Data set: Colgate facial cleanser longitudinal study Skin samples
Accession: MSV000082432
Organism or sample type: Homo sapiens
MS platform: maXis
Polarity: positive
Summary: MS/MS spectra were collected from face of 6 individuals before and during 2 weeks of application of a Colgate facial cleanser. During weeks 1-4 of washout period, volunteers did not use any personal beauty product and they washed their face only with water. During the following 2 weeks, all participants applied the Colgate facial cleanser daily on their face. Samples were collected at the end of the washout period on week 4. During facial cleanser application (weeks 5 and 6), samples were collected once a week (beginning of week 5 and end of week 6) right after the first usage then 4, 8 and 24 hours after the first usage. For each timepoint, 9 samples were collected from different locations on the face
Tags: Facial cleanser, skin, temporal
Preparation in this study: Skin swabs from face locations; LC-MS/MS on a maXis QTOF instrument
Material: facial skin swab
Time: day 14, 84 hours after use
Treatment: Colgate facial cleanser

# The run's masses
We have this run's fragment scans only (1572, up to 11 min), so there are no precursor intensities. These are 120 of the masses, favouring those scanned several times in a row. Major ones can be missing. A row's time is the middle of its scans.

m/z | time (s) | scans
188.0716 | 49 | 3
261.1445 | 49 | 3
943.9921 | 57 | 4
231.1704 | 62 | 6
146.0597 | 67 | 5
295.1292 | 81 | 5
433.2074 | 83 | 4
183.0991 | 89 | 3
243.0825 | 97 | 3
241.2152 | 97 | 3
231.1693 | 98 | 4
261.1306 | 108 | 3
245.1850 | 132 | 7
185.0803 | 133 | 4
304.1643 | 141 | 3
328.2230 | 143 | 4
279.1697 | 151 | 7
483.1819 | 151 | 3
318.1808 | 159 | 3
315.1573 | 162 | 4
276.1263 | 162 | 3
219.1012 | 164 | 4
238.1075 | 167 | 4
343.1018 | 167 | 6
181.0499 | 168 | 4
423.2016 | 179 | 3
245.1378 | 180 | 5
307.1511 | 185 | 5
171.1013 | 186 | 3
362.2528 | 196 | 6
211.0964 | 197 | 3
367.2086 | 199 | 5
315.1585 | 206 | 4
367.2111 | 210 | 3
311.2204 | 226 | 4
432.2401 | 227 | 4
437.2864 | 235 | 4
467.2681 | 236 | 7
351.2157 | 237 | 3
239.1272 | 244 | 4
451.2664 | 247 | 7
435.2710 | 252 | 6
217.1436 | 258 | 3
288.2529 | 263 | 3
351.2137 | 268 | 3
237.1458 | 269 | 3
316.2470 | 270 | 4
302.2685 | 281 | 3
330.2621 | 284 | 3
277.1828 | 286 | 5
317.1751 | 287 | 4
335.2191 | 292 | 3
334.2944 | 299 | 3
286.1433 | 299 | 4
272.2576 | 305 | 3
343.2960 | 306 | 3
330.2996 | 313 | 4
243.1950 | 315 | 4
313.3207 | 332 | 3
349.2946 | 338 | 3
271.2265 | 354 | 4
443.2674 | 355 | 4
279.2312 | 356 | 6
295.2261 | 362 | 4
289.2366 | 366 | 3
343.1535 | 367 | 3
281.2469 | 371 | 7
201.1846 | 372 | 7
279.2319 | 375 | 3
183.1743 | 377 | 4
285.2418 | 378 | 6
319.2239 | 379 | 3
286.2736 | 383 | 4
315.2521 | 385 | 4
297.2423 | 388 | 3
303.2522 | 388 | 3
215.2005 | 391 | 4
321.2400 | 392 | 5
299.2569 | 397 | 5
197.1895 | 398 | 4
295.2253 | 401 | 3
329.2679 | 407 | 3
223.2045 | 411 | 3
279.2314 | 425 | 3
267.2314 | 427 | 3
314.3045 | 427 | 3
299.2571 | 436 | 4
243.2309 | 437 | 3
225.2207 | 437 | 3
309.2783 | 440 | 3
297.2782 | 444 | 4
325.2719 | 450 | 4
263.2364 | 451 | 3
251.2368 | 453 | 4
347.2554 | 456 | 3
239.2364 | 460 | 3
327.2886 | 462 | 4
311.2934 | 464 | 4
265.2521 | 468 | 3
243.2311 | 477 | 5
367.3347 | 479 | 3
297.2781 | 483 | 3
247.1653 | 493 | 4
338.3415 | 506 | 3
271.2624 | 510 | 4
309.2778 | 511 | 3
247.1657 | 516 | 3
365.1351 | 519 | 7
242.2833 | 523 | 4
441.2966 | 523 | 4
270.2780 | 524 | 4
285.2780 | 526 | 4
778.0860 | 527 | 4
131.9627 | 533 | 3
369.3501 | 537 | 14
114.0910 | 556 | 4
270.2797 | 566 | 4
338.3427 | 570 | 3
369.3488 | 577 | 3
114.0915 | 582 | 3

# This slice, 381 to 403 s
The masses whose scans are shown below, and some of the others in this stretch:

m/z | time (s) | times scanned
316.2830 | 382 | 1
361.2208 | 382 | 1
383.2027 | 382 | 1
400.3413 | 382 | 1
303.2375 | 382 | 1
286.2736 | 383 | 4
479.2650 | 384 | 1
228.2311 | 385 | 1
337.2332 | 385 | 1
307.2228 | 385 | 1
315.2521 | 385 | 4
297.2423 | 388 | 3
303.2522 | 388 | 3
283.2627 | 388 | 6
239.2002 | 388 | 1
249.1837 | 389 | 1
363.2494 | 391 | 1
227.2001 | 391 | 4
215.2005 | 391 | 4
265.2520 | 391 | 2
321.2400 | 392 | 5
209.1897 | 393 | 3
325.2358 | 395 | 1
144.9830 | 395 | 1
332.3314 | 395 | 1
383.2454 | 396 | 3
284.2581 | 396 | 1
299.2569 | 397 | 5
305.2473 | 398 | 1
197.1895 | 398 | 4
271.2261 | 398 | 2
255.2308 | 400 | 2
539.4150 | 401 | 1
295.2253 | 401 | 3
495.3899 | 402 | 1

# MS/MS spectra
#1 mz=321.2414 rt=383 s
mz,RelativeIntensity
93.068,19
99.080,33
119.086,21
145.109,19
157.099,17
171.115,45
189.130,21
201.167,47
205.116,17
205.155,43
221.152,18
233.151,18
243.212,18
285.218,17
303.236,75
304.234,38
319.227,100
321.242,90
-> Fragment formulas: 243.212 C18H27+, 221.152 C14H21O2+, 119.086 C9H11+, 99.080 C6H11O+. Ion formula C20H33O3+; adduct and structure open. Much of the strong signal is not assigned to this ion.

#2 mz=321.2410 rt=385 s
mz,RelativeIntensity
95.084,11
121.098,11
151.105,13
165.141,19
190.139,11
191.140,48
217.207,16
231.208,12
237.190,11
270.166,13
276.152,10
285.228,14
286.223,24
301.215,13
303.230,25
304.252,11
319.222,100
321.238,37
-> Precursor loses H2O to 303.230. Peaks explained: 303.230 C20H31O2+, 95.084 C7H11+. Ion formula C20H33O3+; adduct and structure open. Much of the strong signal is not assigned to this ion.

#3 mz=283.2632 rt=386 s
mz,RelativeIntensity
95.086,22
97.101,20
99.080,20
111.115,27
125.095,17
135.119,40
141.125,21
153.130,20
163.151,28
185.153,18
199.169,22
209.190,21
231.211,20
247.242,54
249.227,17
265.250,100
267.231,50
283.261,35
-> Precursor loses 2 H2O to 247.242. Fragment formulas: 267.231 C17H31O2+, 247.242 C18H31+, 231.211 C17H27+, 209.190 C14H25O+, 199.169 C12H23O2+, 95.086 C7H11+. Ion formula C18H35O2+; adduct and structure open.

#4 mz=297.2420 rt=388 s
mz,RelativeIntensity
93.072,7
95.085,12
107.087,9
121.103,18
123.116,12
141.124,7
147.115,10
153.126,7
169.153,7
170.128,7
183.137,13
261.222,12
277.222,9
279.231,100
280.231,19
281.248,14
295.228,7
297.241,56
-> Assigned product ions: 279.231 C18H31O2+, 261.222 C18H29O+, 183.137 C11H19O2+, 123.116 C9H15+, 95.085 C7H11+. Ion formula C18H33O3+; adduct and structure open.

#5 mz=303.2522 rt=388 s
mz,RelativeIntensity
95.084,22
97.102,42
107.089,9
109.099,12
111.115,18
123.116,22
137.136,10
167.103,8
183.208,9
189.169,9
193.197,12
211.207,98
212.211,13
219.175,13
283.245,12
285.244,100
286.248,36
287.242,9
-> A weak lead: MG 14:0, C17H34O4, [M+H]+. This scan alone may not settle the call.

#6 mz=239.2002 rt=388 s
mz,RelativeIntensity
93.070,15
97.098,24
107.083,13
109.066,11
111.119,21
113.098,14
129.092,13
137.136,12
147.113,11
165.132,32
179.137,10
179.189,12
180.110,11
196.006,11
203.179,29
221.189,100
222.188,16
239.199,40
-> Precursor loses H2O to 221.189, 2 H2O to 203.179. Peaks explained: 221.189 C15H25O+, 203.179 C15H23+, 93.070 C7H9+. Ion C15H27O2+, likely [M+H]+ of C15H26O2; structure open.

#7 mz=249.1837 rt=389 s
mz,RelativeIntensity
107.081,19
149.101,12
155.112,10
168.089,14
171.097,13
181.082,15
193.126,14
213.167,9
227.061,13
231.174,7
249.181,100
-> Precursor loses H2O to 231.174. Tentative composition C14H26NaO2+. This ion alone may not settle the call.

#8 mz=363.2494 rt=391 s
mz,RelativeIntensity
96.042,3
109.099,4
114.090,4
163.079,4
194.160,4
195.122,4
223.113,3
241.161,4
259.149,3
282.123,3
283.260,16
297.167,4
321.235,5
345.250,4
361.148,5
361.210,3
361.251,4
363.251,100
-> Tentative composition C22H35O4+. This scan alone may not settle the call.

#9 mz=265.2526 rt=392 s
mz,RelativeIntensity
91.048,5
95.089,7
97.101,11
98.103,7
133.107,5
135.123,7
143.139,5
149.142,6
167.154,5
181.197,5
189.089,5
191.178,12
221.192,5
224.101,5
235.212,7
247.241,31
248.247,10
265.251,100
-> Fragments: 247.241 C18H31+, 191.178 C14H23+, 97.101 C7H13+. Ion formula C18H33O+; adduct and structure open.

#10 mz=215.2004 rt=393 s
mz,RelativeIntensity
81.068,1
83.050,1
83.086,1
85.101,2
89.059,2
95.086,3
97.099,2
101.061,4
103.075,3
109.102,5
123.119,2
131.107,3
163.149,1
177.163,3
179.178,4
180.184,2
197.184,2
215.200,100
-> By mass alone: 101.061 C5H9O2+, 89.059 C4H9O2+, 85.101 C6H13+, 83.086 C6H11+.

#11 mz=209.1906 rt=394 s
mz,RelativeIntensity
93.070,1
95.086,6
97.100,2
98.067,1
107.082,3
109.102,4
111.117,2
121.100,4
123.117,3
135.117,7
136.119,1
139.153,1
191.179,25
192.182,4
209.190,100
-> Fragments: 191.179 C14H23+, 135.117 C10H15+, 95.086 C7H11+. Ion formula C14H25O+; adduct and structure open. Class: Fatty Acyls.

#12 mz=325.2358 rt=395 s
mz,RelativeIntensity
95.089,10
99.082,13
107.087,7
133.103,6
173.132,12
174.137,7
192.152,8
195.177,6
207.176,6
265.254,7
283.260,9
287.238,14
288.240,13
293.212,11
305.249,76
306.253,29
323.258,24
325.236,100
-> Precursor loses CH4O to 293.212. Tentative composition C19H33O4+.

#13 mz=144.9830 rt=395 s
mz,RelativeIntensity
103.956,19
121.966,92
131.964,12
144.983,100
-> Tentative composition C5H2N2NaS+. This scan alone may not settle the call. Much of the strong signal is not assigned to this ion.

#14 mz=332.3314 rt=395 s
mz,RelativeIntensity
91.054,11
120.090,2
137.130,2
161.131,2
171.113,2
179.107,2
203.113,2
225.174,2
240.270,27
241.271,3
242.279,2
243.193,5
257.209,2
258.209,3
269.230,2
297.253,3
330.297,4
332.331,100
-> Fragments: 240.270 C16H34N+, 91.054 C7H7+. Tentatively Benzyl-dimethyl-tetradecylammonium, CCCCCCCCCCCCCC[N+](C)(C)Cc1ccccc1 or a related isomer (C23H42N, [M]+). Class: Benzene and substituted derivatives.

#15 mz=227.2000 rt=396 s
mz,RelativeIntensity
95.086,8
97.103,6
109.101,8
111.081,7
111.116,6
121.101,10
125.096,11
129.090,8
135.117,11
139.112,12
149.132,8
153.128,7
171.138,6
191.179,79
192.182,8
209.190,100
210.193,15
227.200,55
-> Fragments: 209.190 C14H25O+, 191.179 C14H23+, 139.112 C9H15O+, 125.096 C8H13O+. Ion formula C14H27O2+; adduct and structure open. Class: Lactones.

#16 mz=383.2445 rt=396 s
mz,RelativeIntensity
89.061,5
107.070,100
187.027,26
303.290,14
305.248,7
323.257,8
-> Precursor loses SO3 to 303.290. Fragment formulas: 187.027 C4H11O6S+, 107.070 C4H11O3+. [M+H]+ of C18H38O6S; probably 2-(2-tetradecoxyethoxy)ethyl hydrogen sulfate, CCCCCCCCCCCCCCOCCOCCOS(=O)(=O)O or a near isomer. Class: Organic sulfuric acids and derivatives.

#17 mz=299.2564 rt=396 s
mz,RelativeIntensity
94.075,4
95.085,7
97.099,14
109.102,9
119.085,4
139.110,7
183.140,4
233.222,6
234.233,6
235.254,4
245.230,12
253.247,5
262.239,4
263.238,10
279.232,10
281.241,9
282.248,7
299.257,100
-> Assigned product ions: 263.238 C18H31O+, 109.102 C8H13+, 95.085 C7H11+. Ion formula C18H35O3+; adduct and structure open.

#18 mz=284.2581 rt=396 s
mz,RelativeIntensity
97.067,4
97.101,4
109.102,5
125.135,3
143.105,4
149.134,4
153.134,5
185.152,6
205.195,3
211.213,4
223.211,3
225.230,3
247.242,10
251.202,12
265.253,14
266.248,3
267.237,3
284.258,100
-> Precursor loses H2O to 266.248. Assigned product ions: 266.248 C17H32NO+, 185.152 C11H21O2+, 109.102 C8H13+, 97.101 C7H13+. Tentative composition C17H34NO2+.

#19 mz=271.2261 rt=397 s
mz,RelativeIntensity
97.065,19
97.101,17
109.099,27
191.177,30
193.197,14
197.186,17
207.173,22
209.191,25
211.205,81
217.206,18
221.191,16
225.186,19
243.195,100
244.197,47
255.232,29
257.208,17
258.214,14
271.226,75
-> Fragment formulas: 243.195 C14H27O3+, 211.205 C14H27O+, 209.191 C14H25O+. Ion formula C16H31O3+; adduct and structure open.
Possible structures for C16H30O3 [M+H]+ (probability): ethyl 3-oxotetradecanoate, CCCCCCCCCCCC(=O)CC(=O)OCC, p=0.20; ethyl 13-oxotetradecanoate, CCOC(=O)CCCCCCCCCCCC(C)=O, p=0.04; ethyl 8-(3-butyloxiran-2-yl)octanoate, CCCCC1OC1CCCCCCCC(=O)OCC, p=0.04; not listed, p=0.72

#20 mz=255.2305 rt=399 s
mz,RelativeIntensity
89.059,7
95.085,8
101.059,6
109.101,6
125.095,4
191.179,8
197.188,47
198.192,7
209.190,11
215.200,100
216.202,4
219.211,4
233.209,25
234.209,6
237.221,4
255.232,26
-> Fragments: 215.200 C13H27O2+, 209.190 C14H25O+, 191.179 C14H23+, 95.085 C7H11+. Ion formula C16H31O2+; adduct and structure open.

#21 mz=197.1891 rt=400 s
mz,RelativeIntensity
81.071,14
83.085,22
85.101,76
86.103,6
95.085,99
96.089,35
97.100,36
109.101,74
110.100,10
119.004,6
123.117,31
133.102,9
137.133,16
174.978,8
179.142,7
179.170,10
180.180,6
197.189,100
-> Assigned product ions: 123.117 C9H15+, 109.101 C8H13+, 97.100 C7H13+, 95.085 C7H11+, 85.101 C6H13+, 83.085 C6H11+. Ion formula C13H25O+; adduct and structure open.

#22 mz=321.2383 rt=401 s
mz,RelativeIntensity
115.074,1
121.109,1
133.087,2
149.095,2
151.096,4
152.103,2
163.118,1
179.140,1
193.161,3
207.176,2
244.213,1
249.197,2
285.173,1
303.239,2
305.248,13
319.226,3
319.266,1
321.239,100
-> Tentative composition C18H34NaO3+. This ion alone may not settle the call.

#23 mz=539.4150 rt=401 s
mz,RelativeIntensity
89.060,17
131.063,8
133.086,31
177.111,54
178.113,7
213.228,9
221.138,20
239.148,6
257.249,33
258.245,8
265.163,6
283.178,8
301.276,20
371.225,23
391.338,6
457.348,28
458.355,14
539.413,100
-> Tentatively Octaethylene glycol monododecyl ether, CCCCCCCCCCCCOCCOCCOCCOCCOCCOCCOCCOCCO or a related isomer (C28H58O9, [M+H]+). Class: Organooxygen compounds. This scan alone may not settle the call.

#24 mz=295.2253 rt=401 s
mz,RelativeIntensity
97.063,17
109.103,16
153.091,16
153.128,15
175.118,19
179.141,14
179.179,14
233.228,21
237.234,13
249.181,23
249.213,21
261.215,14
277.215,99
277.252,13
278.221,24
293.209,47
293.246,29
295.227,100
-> Precursor loses H2O to 277.215. Tentative composition C18H31O3+.

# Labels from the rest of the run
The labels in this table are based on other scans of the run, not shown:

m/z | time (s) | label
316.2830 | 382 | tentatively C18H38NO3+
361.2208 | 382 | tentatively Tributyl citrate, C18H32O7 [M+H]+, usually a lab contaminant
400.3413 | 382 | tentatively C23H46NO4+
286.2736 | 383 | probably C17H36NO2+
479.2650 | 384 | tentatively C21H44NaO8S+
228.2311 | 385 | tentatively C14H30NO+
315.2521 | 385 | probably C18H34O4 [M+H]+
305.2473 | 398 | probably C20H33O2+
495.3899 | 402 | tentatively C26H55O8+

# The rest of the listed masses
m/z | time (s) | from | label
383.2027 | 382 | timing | probably [M+Na]+ of the molecule that gives 361.2208 (tentatively Tributyl citrate), usually a lab contaminant
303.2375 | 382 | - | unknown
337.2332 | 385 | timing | probably [M+Na]+ of the molecule that gives 315.2521 (C18H34O4)
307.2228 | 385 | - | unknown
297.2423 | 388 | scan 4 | C18H33O3+
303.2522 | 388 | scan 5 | tentatively MG 14:0, C17H34O4 [M+H]+
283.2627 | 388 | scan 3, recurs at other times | probably C18H35O2+ (perhaps background, or a peak's tail)
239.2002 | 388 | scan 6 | probably C15H26O2 [M+H]+
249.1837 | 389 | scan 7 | tentatively C14H26NaO2+
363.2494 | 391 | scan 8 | tentatively C22H35O4+
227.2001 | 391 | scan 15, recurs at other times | C14H27O2+ (perhaps background, or a peak's tail)
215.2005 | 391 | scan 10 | unknown
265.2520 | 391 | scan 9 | probably C18H33O+
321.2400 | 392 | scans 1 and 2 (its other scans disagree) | probably C20H33O3+ (the spectrum may be mixed)
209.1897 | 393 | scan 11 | C14H25O+
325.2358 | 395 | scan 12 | tentatively C19H33O4+
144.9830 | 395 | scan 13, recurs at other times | tentatively C5H2N2NaS+ (the spectrum may be mixed) (perhaps background, or a peak's tail)
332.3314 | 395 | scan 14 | tentatively Benzyl-dimethyl-tetradecylammonium or an isomer, C23H42N [M]+, usually a lab contaminant
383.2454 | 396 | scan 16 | likely 2-(2-tetradecoxyethoxy)ethyl hydrogen sulfate or an isomer, C18H38O6S [M+H]+, usually a lab contaminant
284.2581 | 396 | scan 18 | tentatively C17H34NO2+
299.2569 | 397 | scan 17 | probably C18H35O3+
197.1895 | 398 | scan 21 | C13H25O+
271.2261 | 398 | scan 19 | C16H31O3+
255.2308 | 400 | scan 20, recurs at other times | C16H31O2+ (perhaps background, or a peak's tail)
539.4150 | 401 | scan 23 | tentatively Octaethylene glycol monododecyl ether or an isomer, C28H58O9 [M+H]+, usually a lab contaminant
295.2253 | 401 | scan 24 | tentatively C18H31O3+

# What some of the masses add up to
- At 382 s, 2 masses probably come from one molecule, tentatively Tributyl citrate (C18H32O7), usually a lab contaminant: 361.2208 [M+H]+ and 383.2027 [M+Na]+.
- At 385 s, 2 masses probably come from one molecule, C18H34O4: 315.2521 [M+H]+ and 337.2332 [M+Na]+.